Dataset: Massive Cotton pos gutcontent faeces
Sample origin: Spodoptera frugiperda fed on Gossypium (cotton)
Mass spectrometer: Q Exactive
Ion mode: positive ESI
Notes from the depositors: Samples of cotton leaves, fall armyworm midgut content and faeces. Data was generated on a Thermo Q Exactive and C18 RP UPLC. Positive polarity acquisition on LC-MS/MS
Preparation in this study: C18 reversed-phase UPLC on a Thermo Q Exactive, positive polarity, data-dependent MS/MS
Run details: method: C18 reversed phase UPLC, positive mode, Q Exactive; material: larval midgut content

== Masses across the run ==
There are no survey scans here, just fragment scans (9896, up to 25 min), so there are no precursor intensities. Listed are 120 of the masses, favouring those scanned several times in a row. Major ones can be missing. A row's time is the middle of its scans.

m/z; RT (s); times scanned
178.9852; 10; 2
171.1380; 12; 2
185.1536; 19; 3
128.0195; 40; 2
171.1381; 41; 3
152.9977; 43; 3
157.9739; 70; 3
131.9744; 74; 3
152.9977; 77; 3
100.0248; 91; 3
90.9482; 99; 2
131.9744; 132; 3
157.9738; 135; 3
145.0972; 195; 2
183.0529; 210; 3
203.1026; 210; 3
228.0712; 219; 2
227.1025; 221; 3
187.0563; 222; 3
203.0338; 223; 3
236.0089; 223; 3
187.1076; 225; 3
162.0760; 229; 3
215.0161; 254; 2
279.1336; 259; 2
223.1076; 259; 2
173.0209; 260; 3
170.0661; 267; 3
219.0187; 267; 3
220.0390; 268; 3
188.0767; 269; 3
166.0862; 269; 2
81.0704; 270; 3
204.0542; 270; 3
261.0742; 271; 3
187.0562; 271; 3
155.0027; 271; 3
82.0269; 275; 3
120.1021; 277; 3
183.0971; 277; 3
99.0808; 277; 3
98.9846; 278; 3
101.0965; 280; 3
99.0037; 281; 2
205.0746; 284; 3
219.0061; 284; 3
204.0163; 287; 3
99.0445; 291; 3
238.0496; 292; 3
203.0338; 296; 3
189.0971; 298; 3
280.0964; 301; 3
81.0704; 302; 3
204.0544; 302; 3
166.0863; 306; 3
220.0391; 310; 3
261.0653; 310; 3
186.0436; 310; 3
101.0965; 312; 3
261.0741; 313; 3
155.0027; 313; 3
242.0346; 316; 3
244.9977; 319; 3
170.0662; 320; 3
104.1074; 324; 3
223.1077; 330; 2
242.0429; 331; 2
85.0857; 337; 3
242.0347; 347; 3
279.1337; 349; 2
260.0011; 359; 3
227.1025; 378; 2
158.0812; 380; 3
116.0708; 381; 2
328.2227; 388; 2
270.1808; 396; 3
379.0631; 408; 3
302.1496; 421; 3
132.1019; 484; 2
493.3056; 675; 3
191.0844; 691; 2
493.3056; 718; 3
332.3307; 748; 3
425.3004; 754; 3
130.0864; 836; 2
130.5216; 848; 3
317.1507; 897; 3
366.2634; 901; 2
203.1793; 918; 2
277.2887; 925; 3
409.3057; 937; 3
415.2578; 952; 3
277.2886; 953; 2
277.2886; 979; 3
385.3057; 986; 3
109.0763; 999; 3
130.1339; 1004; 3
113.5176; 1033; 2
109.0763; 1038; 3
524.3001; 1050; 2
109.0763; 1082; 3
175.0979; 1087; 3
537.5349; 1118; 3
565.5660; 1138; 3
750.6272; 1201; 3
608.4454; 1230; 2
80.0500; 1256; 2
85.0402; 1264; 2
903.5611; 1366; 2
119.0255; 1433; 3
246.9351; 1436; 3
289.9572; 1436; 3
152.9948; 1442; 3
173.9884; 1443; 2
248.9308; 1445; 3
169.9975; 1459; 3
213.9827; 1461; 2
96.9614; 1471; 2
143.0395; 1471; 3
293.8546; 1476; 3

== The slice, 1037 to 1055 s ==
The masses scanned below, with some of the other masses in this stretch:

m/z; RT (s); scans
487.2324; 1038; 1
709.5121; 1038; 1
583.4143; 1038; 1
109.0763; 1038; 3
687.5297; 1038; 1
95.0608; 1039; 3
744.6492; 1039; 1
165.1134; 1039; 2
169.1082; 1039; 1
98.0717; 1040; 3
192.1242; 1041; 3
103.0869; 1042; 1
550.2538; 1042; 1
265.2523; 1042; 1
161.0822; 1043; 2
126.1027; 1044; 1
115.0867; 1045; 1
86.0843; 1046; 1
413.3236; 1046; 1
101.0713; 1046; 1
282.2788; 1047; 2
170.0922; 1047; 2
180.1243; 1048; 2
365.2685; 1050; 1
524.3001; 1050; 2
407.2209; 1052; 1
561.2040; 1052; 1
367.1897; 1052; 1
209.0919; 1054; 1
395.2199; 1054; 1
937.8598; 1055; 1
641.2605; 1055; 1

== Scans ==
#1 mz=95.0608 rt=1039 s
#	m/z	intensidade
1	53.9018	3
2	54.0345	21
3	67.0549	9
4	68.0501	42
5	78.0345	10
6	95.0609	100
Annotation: Composition C5H7N2+; not identified further. Likely class: Organonitrogen compounds.
Assigned peaks:
- m/z 54.0345 C3H4N+ (loss of C2H3N)
- m/z 68.0501 C4H6N+ (loss of HCN)
- m/z 78.0345 C5H4N+ (loss of NH3)
- m/z 95.0609 C5H7N2+ (precursor)

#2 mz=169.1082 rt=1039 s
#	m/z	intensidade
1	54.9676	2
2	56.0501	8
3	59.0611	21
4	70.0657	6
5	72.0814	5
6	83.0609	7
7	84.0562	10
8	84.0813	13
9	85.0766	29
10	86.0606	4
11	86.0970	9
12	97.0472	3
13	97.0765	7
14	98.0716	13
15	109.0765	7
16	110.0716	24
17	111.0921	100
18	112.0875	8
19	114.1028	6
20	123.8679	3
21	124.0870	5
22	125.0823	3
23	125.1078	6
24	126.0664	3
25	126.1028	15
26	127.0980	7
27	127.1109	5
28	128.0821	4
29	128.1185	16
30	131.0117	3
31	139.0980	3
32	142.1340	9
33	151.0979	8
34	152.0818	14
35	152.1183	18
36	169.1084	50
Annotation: Composition C7H13N4O+; not identified further.
Assigned peaks:
- m/z 56.0501 C3H6N+
- m/z 59.0611 C2H7N2+
- m/z 70.0657 C4H8N+ (loss of C3H5N3O)
- m/z 72.0814 C4H10N+ (loss of C3H3N3O)
- m/z 83.0609 C4H7N2+ (loss of C3H6N2O)
- m/z 84.0562 C3H6N3+ (loss of C4H7NO)
- m/z 84.0813 C5H10N+ (loss of C2H3N3O)
- m/z 85.0766 C4H9N2+ (loss of C3H4N2O)
- m/z 86.0606 C4H8NO+ (loss of C3H5N3)
- m/z 86.0970 C5H12N+ (loss of C2HN3O)
- m/z 97.0765 C5H9N2+ (loss of C2H4N2O)
- m/z 98.0716 C4H8N3+ (loss of C3H5NO)
- m/z 109.0765 C6H9N2+ (loss of CH4N2O)
- m/z 110.0716 C5H8N3+ (loss of C2H5NO)
- m/z 111.0921 C6H11N2+ (loss of CH2N2O)
- m/z 112.0875 C5H10N3+ (loss of C2H3NO)
- m/z 114.1028 C5H12N3+ (loss of C2HNO)
- m/z 124.0870 C6H10N3+ (loss of CH3NO)
- m/z 126.1028 C6H12N3+ (loss of HNCO)
- m/z 127.0980 C5H11N4+ (loss of C2H2O)
- m/z 128.0821 C5H10N3O+ (loss of C2H3N)
- m/z 151.0979 C7H11N4+ (loss of H2O)
- m/z 152.0818 C7H10N3O+ (loss of NH3)
- m/z 169.1084 C7H13N4O+ (precursor)

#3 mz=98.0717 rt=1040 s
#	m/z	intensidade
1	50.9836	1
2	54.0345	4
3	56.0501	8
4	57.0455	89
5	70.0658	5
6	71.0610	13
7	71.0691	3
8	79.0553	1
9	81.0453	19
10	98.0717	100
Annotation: Composition C4H8N3+; not identified further.
Assigned peaks:
- m/z 54.0345 C3H4N+ (loss of CH4N2)
- m/z 56.0501 C3H6N+ (loss of CH2N2)
- m/z 57.0455 C2H5N2+ (loss of C2H3N)
- m/z 71.0610 C3H7N2+ (loss of HCN)
- m/z 81.0453 C4H5N2+ (loss of NH3)
- m/z 98.0717 C4H8N3+ (precursor)

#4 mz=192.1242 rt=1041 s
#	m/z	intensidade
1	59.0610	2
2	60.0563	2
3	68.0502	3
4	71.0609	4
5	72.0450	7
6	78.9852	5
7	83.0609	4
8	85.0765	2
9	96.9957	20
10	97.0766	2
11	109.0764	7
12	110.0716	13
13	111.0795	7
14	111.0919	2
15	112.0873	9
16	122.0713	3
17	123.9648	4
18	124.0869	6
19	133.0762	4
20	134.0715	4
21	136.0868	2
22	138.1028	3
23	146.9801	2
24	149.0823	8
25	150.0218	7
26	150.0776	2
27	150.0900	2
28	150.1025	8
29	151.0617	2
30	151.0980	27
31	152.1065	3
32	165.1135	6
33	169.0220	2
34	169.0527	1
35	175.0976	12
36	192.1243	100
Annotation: Composition C9H14N5+; not identified further.
Assigned peaks:
- m/z 59.0610 C2H7N2+
- m/z 68.0502 C4H6N+
- m/z 71.0609 C3H7N2+
- m/z 83.0609 C4H7N2+
- m/z 85.0765 C4H9N2+
- m/z 97.0766 C5H9N2+ (loss of C4H5N3)
- m/z 109.0764 C6H9N2+ (loss of C3H5N3)
- m/z 110.0716 C5H8N3+ (loss of C4H6N2)
- m/z 111.0919 C6H11N2+ (loss of C3H3N3)
- m/z 112.0873 C5H10N3+ (loss of C4H4N2)
- m/z 122.0713 C6H8N3+ (loss of C3H6N2)
- m/z 124.0869 C6H10N3+ (loss of C3H4N2)
- m/z 133.0762 C8H9N2+ (loss of CH5N3)
- m/z 134.0715 C7H8N3+ (loss of C2H6N2)
- m/z 136.0868 C7H10N3+ (loss of C2H4N2)
- m/z 138.1028 C7H12N3+ (loss of C2H2N2)
- m/z 149.0823 C7H9N4+ (loss of C2H5N)
- m/z 150.0776 C6H8N5+ (loss of C3H6)
- m/z 150.1025 C8H12N3+ (loss of CH2N2)
- m/z 151.0980 C7H11N4+ (loss of C2H3N)
- m/z 152.1065 C7H12N4+•
- m/z 165.1135 C8H13N4+ (loss of HCN)
- m/z 175.0976 C9H11N4+ (loss of NH3)
- m/z 192.1243 C9H14N5+ (precursor)

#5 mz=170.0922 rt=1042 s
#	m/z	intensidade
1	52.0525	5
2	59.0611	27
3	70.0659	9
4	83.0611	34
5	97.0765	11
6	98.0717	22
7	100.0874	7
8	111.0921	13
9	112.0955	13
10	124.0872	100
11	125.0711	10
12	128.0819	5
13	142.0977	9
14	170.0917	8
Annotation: Composition C7H12N3O2+; not identified further.
Assigned peaks:
- m/z 59.0611 C2H7N2+
- m/z 70.0659 C4H8N+
- m/z 83.0611 C4H7N2+ (loss of C3H5NO2)
- m/z 97.0765 C5H9N2+ (loss of C2H3NO2)
- m/z 98.0717 C4H8N3+ (loss of C3H4O2)
- m/z 100.0874 C4H10N3+ (loss of C3H2O2)
- m/z 111.0921 C6H11N2+ (loss of CHNO2)
- m/z 124.0872 C6H10N3+ (loss of CH2O2)
- m/z 125.0711 C6H9N2O+ (loss of CH3NO)
- m/z 128.0819 C5H10N3O+ (loss of C2H2O)
- m/z 142.0977 C6H12N3O+ (loss of CO)
- m/z 170.0917 C7H12N3O2+ (precursor)

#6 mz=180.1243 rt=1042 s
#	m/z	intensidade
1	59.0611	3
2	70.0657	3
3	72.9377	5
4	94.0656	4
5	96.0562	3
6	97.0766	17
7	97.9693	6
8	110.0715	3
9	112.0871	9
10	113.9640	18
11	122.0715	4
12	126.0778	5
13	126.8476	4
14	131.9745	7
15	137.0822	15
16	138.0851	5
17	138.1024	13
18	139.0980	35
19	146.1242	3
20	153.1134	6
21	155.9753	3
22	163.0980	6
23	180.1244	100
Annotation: Composition C8H14N5+; not identified further.
Assigned peaks:
- m/z 59.0611 C2H7N2+
- m/z 70.0657 C4H8N+
- m/z 94.0656 C6H8N+ (loss of C2H6N4)
- m/z 96.0562 C4H6N3+ (loss of C4H8N2)
- m/z 97.0766 C5H9N2+ (loss of C3H5N3)
- m/z 110.0715 C5H8N3+ (loss of C3H6N2)
- m/z 112.0871 C5H10N3+ (loss of C3H4N2)
- m/z 122.0715 C6H8N3+ (loss of C2H6N2)
- m/z 137.0822 C6H9N4+ (loss of C2H5N)
- m/z 138.1024 C7H12N3+ (loss of CH2N2)
- m/z 139.0980 C6H11N4+ (loss of C2H3N)
- m/z 153.1134 C7H13N4+ (loss of HCN)
- m/z 163.0980 C8H11N4+ (loss of NH3)
- m/z 180.1244 C8H14N5+ (precursor)

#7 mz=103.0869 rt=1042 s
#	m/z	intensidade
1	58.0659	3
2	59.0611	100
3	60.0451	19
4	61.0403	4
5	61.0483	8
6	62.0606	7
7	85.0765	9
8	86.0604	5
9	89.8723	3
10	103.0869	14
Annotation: Ion C4H11N2O+, likely [M+H]+ of C4H10N2O; structure open.
Assigned peaks:
- m/z 59.0611 C2H7N2+ (loss of C2H4O)
- m/z 60.0451 C2H6NO+ (loss of C2H5N)
- m/z 62.0606 C2H8NO+ (loss of C2H3N)
- m/z 85.0765 C4H9N2+ (loss of H2O)
- m/z 86.0604 C4H8NO+ (loss of NH3)
- m/z 103.0869 C4H11N2O+ (precursor)
Possible structures for C4H10N2O [M+H]+ (probability):
- 2,5-dimethyl-1,3,4-oxadiazolidine, CC1NNC(C)O1 0.09
- 3,5-dimethyl-1,2,4-oxadiazolidine, CC1NOC(C)N1 0.03
- other 0.88

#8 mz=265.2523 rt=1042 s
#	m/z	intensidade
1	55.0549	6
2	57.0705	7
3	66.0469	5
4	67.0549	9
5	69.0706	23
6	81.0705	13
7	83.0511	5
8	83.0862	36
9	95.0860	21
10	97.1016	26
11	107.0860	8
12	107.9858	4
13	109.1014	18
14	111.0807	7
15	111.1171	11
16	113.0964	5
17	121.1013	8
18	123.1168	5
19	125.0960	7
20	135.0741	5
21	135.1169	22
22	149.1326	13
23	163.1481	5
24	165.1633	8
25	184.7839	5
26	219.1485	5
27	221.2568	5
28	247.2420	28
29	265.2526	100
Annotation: Composition C18H33O+; not identified further.
Assigned peaks:
- m/z 55.0549 C4H7+
- m/z 57.0705 C4H9+
- m/z 67.0549 C5H7+
- m/z 69.0706 C5H9+
- m/z 81.0705 C6H9+
- m/z 83.0862 C6H11+
- m/z 95.0860 C7H11+
- m/z 97.1016 C7H13+
- m/z 107.0860 C8H11+
- m/z 109.1014 C8H13+
- m/z 111.0807 C7H11O+
- m/z 111.1171 C8H15+
- m/z 113.0964 C7H13O+
- m/z 121.1013 C9H13+
- m/z 123.1168 C9H15+
- m/z 125.0960 C8H13O+
- m/z 135.1169 C10H15+
- m/z 149.1326 C11H17+
- m/z 163.1481 C12H19+
- m/z 165.1633 C12H21+
- m/z 247.2420 C18H31+ (loss of H2O)
- m/z 265.2526 C18H33O+ (precursor)

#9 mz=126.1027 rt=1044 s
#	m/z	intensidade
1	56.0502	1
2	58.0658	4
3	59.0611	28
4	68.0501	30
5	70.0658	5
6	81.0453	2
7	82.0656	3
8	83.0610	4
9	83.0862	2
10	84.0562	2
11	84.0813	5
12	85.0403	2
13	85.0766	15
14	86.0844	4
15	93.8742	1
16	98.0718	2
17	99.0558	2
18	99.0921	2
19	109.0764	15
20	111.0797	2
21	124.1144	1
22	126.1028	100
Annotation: Composition C6H12N3+; not identified further.
Assigned peaks:
- m/z 56.0502 C3H6N+ (loss of C3H6N2)
- m/z 58.0658 C3H8N+ (loss of C3H4N2)
- m/z 59.0611 C2H7N2+ (loss of C4H5N)
- m/z 68.0501 C4H6N+ (loss of C2H6N2)
- m/z 70.0658 C4H8N+ (loss of C2H4N2)
- m/z 81.0453 C4H5N2+ (loss of C2H7N)
- m/z 82.0656 C5H8N+ (loss of CH4N2)
- m/z 83.0610 C4H7N2+ (loss of C2H5N)
- m/z 84.0562 C3H6N3+ (loss of C3H6)
- m/z 84.0813 C5H10N+ (loss of CH2N2)
- m/z 85.0766 C4H9N2+ (loss of C2H3N)
- m/z 98.0718 C4H8N3+ (loss of C2H4)
- m/z 99.0921 C5H11N2+ (loss of HCN)
- m/z 109.0764 C6H9N2+ (loss of NH3)
- m/z 126.1028 C6H12N3+ (precursor)

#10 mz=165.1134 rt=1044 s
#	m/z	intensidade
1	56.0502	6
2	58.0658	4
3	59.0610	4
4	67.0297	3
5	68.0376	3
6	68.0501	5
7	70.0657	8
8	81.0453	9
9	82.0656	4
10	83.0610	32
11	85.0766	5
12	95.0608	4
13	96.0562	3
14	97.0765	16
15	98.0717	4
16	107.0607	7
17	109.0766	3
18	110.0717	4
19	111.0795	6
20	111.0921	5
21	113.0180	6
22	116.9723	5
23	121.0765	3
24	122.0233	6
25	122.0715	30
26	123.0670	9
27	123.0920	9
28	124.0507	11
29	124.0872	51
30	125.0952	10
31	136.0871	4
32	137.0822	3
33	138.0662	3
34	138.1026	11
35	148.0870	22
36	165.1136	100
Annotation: Composition C8H13N4+; not identified further.
Assigned peaks:
- m/z 56.0502 C3H6N+
- m/z 58.0658 C3H8N+
- m/z 59.0610 C2H7N2+
- m/z 67.0297 C3H3N2+ (loss of C5H10N2)
- m/z 68.0501 C4H6N+ (loss of C4H7N3)
- m/z 70.0657 C4H8N+ (loss of C4H5N3)
- m/z 81.0453 C4H5N2+ (loss of C4H8N2)
- m/z 82.0656 C5H8N+ (loss of C3H5N3)
- m/z 83.0610 C4H7N2+ (loss of C4H6N2)
- m/z 85.0766 C4H9N2+ (loss of C4H4N2)
- m/z 95.0608 C5H7N2+ (loss of C3H6N2)
- m/z 96.0562 C4H6N3+ (loss of C4H7N)
- m/z 97.0765 C5H9N2+ (loss of C3H4N2)
- m/z 98.0717 C4H8N3+ (loss of C4H5N)
- m/z 107.0607 C6H7N2+ (loss of C2H6N2)
- m/z 109.0766 C6H9N2+ (loss of C2H4N2)
- m/z 110.0717 C5H8N3+ (loss of C3H5N)
- m/z 111.0921 C6H11N2+ (loss of C2H2N2)
- m/z 121.0765 C7H9N2+ (loss of CH4N2)
- m/z 122.0715 C6H8N3+ (loss of C2H5N)
- m/z 123.0670 C5H7N4+ (loss of C3H6)
- m/z 123.0920 C7H11N2+ (loss of CH2N2)
- m/z 124.0872 C6H10N3+ (loss of C2H3N)
- m/z 136.0871 C7H10N3+ (loss of CH3N)
- m/z 137.0822 C6H9N4+ (loss of C2H4)
- m/z 138.1026 C7H12N3+ (loss of HCN)
- m/z 148.0870 C8H10N3+ (loss of NH3)
- m/z 165.1136 C8H13N4+ (precursor)

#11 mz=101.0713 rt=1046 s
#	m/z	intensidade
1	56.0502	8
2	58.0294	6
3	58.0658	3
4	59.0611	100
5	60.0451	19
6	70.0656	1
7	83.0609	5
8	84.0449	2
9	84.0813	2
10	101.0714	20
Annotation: Composition C4H9N2O+; not identified further.
Assigned peaks:
- m/z 56.0502 C3H6N+ (loss of CH3NO)
- m/z 58.0294 C2H4NO+ (loss of C2H5N)
- m/z 59.0611 C2H7N2+ (loss of C2H2O)
- m/z 60.0451 C2H6NO+ (loss of C2H3N)
- m/z 83.0609 C4H7N2+ (loss of H2O)
- m/z 101.0714 C4H9N2O+ (precursor)

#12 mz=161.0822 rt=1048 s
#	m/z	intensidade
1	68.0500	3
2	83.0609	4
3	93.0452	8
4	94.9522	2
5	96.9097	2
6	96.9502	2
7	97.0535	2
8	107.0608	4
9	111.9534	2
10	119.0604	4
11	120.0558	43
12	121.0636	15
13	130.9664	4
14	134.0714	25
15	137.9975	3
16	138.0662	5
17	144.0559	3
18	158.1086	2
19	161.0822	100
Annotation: Composition C8H9N4+; not identified further.
Assigned peaks:
- m/z 68.0500 C4H6N+ (loss of C4H3N3)
- m/z 83.0609 C4H7N2+ (loss of C4H2N2)
- m/z 93.0452 C5H5N2+ (loss of C3H4N2)
- m/z 107.0608 C6H7N2+ (loss of C2H2N2)
- m/z 119.0604 C7H7N2+ (loss of CH2N2)
- m/z 120.0558 C6H6N3+ (loss of C2H3N)
- m/z 121.0636 C6H7N3+•
- m/z 134.0714 C7H8N3+ (loss of HCN)
- m/z 144.0559 C8H6N3+ (loss of NH3)
- m/z 161.0822 C8H9N4+ (precursor)

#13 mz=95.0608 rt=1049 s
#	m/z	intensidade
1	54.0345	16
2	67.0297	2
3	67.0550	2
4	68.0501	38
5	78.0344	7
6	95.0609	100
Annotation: Composition C5H7N2+; not identified further.
Assigned peaks:
- m/z 54.0345 C3H4N+ (loss of C2H3N)
- m/z 67.0297 C3H3N2+ (loss of C2H4)
- m/z 68.0501 C4H6N+ (loss of HCN)
- m/z 78.0344 C5H4N+ (loss of NH3)
- m/z 95.0609 C5H7N2+ (precursor)

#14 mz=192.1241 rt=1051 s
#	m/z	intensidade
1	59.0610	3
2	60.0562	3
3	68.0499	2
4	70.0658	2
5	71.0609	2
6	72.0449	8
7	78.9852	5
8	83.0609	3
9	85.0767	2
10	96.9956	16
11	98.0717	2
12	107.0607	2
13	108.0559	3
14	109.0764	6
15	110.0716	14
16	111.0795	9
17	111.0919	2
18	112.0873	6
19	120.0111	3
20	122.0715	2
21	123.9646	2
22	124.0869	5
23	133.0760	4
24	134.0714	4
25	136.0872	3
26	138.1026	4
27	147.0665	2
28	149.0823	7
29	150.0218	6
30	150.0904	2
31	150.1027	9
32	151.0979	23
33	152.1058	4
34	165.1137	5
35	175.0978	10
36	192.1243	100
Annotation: Composition C9H14N5+; not identified further.
Assigned peaks:
- m/z 59.0610 C2H7N2+
- m/z 68.0499 C4H6N+
- m/z 70.0658 C4H8N+
- m/z 71.0609 C3H7N2+
- m/z 83.0609 C4H7N2+
- m/z 85.0767 C4H9N2+
- m/z 98.0717 C4H8N3+ (loss of C5H6N2)
- m/z 107.0607 C6H7N2+ (loss of C3H7N3)
- m/z 108.0559 C5H6N3+ (loss of C4H8N2)
- m/z 109.0764 C6H9N2+ (loss of C3H5N3)
- m/z 110.0716 C5H8N3+ (loss of C4H6N2)
- m/z 111.0919 C6H11N2+ (loss of C3H3N3)
- m/z 112.0873 C5H10N3+ (loss of C4H4N2)
- m/z 122.0715 C6H8N3+ (loss of C3H6N2)
- m/z 124.0869 C6H10N3+ (loss of C3H4N2)
- m/z 133.0760 C8H9N2+ (loss of CH5N3)
- m/z 134.0714 C7H8N3+ (loss of C2H6N2)
- m/z 136.0872 C7H10N3+ (loss of C2H4N2)
- m/z 138.1026 C7H12N3+ (loss of C2H2N2)
- m/z 147.0665 C7H7N4+ (loss of C2H7N)
- m/z 149.0823 C7H9N4+ (loss of C2H5N)
- m/z 150.1027 C8H12N3+ (loss of CH2N2)
- m/z 151.0979 C7H11N4+ (loss of C2H3N)
- m/z 152.1058 C7H12N4+•
- m/z 165.1137 C8H13N4+ (loss of HCN)
- m/z 175.0978 C9H11N4+ (loss of NH3)
- m/z 192.1243 C9H14N5+ (precursor)

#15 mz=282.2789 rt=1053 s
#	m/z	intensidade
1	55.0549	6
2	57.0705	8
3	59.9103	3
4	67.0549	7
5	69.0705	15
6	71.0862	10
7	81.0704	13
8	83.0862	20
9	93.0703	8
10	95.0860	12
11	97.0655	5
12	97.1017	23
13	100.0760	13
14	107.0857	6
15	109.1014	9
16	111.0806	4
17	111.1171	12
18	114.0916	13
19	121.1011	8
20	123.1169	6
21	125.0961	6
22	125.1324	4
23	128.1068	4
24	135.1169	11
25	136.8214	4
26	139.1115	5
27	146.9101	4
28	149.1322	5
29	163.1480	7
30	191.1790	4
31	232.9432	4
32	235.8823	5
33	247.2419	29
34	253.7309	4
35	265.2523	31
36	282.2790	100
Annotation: FA 18:1 amide, C18H35NO, [M+H]+ (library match).
Assigned peaks:
- m/z 55.0549 C4H7+
- m/z 57.0705 C4H9+
- m/z 67.0549 C5H7+
- m/z 69.0705 C5H9+
- m/z 71.0862 C5H11+
- m/z 81.0704 C6H9+
- m/z 83.0862 C6H11+
- m/z 93.0703 C7H9+
- m/z 95.0860 C7H11+
- m/z 97.0655 C6H9O+
- m/z 97.1017 C7H13+
- m/z 100.0760 C5H10NO+
- m/z 107.0857 C8H11+
- m/z 109.1014 C8H13+
- m/z 111.0806 C7H11O+
- m/z 111.1171 C8H15+
- m/z 114.0916 C6H12NO+
- m/z 121.1011 C9H13+
- m/z 123.1169 C9H15+
- m/z 125.0961 C8H13O+
- m/z 125.1324 C9H17+
- m/z 128.1068 C7H14NO+
- m/z 135.1169 C10H15+
- m/z 139.1115 C9H15O+
- m/z 149.1322 C11H17+
- m/z 247.2419 C18H31+ (loss of H2O + NH3)
- m/z 265.2523 C18H33O+ (loss of NH3)
- m/z 282.2790 C18H36NO+ (precursor)

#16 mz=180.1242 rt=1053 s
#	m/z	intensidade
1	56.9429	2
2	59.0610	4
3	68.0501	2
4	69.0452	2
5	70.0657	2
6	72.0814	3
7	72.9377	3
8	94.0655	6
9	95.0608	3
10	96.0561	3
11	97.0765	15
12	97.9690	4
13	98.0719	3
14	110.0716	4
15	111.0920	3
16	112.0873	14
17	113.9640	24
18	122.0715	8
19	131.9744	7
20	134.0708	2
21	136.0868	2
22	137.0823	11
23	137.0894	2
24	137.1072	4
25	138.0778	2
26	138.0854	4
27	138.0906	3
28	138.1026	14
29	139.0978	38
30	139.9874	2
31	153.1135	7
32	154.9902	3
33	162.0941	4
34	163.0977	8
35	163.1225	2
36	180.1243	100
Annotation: Composition C8H14N5+; not identified further.
Assigned peaks:
- m/z 59.0610 C2H7N2+
- m/z 68.0501 C4H6N+
- m/z 69.0452 C3H5N2+
- m/z 70.0657 C4H8N+
- m/z 72.0814 C4H10N+
- m/z 94.0655 C6H8N+ (loss of C2H6N4)
- m/z 95.0608 C5H7N2+ (loss of C3H7N3)
- m/z 96.0561 C4H6N3+ (loss of C4H8N2)
- m/z 97.0765 C5H9N2+ (loss of C3H5N3)
- m/z 98.0719 C4H8N3+ (loss of C4H6N2)
- m/z 110.0716 C5H8N3+ (loss of C3H6N2)
- m/z 111.0920 C6H11N2+ (loss of C2H3N3)
- m/z 112.0873 C5H10N3+ (loss of C3H4N2)
- m/z 122.0715 C6H8N3+ (loss of C2H6N2)
- m/z 134.0708 C7H8N3+ (loss of CH6N2)
- m/z 136.0868 C7H10N3+ (loss of CH4N2)
- m/z 137.0823 C6H9N4+ (loss of C2H5N)
- m/z 138.0778 C5H8N5+ (loss of C3H6)
- m/z 138.1026 C7H12N3+ (loss of CH2N2)
- m/z 139.0978 C6H11N4+ (loss of C2H3N)
- m/z 153.1135 C7H13N4+ (loss of HCN)
- m/z 163.0977 C8H11N4+ (loss of NH3)
- m/z 180.1243 C8H14N5+ (precursor)

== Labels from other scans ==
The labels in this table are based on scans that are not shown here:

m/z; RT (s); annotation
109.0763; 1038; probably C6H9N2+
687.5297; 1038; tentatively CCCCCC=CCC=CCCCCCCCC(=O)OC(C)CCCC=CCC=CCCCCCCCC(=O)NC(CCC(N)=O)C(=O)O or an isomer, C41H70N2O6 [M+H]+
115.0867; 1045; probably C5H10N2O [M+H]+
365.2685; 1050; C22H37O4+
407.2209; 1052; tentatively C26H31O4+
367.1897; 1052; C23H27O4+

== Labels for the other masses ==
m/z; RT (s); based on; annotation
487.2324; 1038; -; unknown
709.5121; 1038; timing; probably [M+Na]+ of the molecule that gives 687.5297 (C41H70N2O6)
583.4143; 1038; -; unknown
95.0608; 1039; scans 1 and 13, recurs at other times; C5H7N2+ (perhaps background, or a peak's tail)
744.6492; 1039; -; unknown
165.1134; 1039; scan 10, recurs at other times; C8H13N4+ (perhaps background, or a peak's tail)
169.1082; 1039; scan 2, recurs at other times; C7H13N4O+ (perhaps background, or a peak's tail)
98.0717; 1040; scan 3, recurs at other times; C4H8N3+ (perhaps background, or a peak's tail)
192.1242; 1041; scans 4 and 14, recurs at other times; C9H14N5+ (perhaps background, or a peak's tail)
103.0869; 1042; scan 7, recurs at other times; probably C4H10N2O [M+H]+ (perhaps background, or a peak's tail)
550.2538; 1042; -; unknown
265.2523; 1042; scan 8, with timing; probably [M+H-NH3]+ of the molecule that gives 282.2788 (putatively FA 18:1 amide), usually a lab contaminant
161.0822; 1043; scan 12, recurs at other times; C8H9N4+ (perhaps background, or a peak's tail)
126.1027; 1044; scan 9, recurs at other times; C6H12N3+ (perhaps background, or a peak's tail)
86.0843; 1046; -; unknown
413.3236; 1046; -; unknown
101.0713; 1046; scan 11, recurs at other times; C4H9N2O+ (perhaps background, or a peak's tail)
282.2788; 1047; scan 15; putatively FA 18:1 amide, C18H35NO [M+H]+, usually a lab contaminant
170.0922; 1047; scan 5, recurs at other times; C7H12N3O2+ (perhaps background, or a peak's tail)
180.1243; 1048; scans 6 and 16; C8H14N5+
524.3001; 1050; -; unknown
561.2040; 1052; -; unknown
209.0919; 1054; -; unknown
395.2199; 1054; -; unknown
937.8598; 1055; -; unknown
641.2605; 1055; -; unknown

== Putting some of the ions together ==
- At 1038 s, 2 masses probably come from one molecule, tentatively CCCCCC=CCC=CCCCCCCCC(=O)OC(C)CCCC=CCC=CCCCCCCCC(=O)NC(CCC(N)=O)C(=O)O or an isomer (C41H70N2O6): 687.5297 [M+H]+ and 709.5121 [M+Na]+.
- At 1047 s, 2 masses probably come from one molecule, putatively FA 18:1 amide (C18H35NO), usually a lab contaminant: 282.2788 [M+H]+ and 265.2523 [M+H-NH3]+.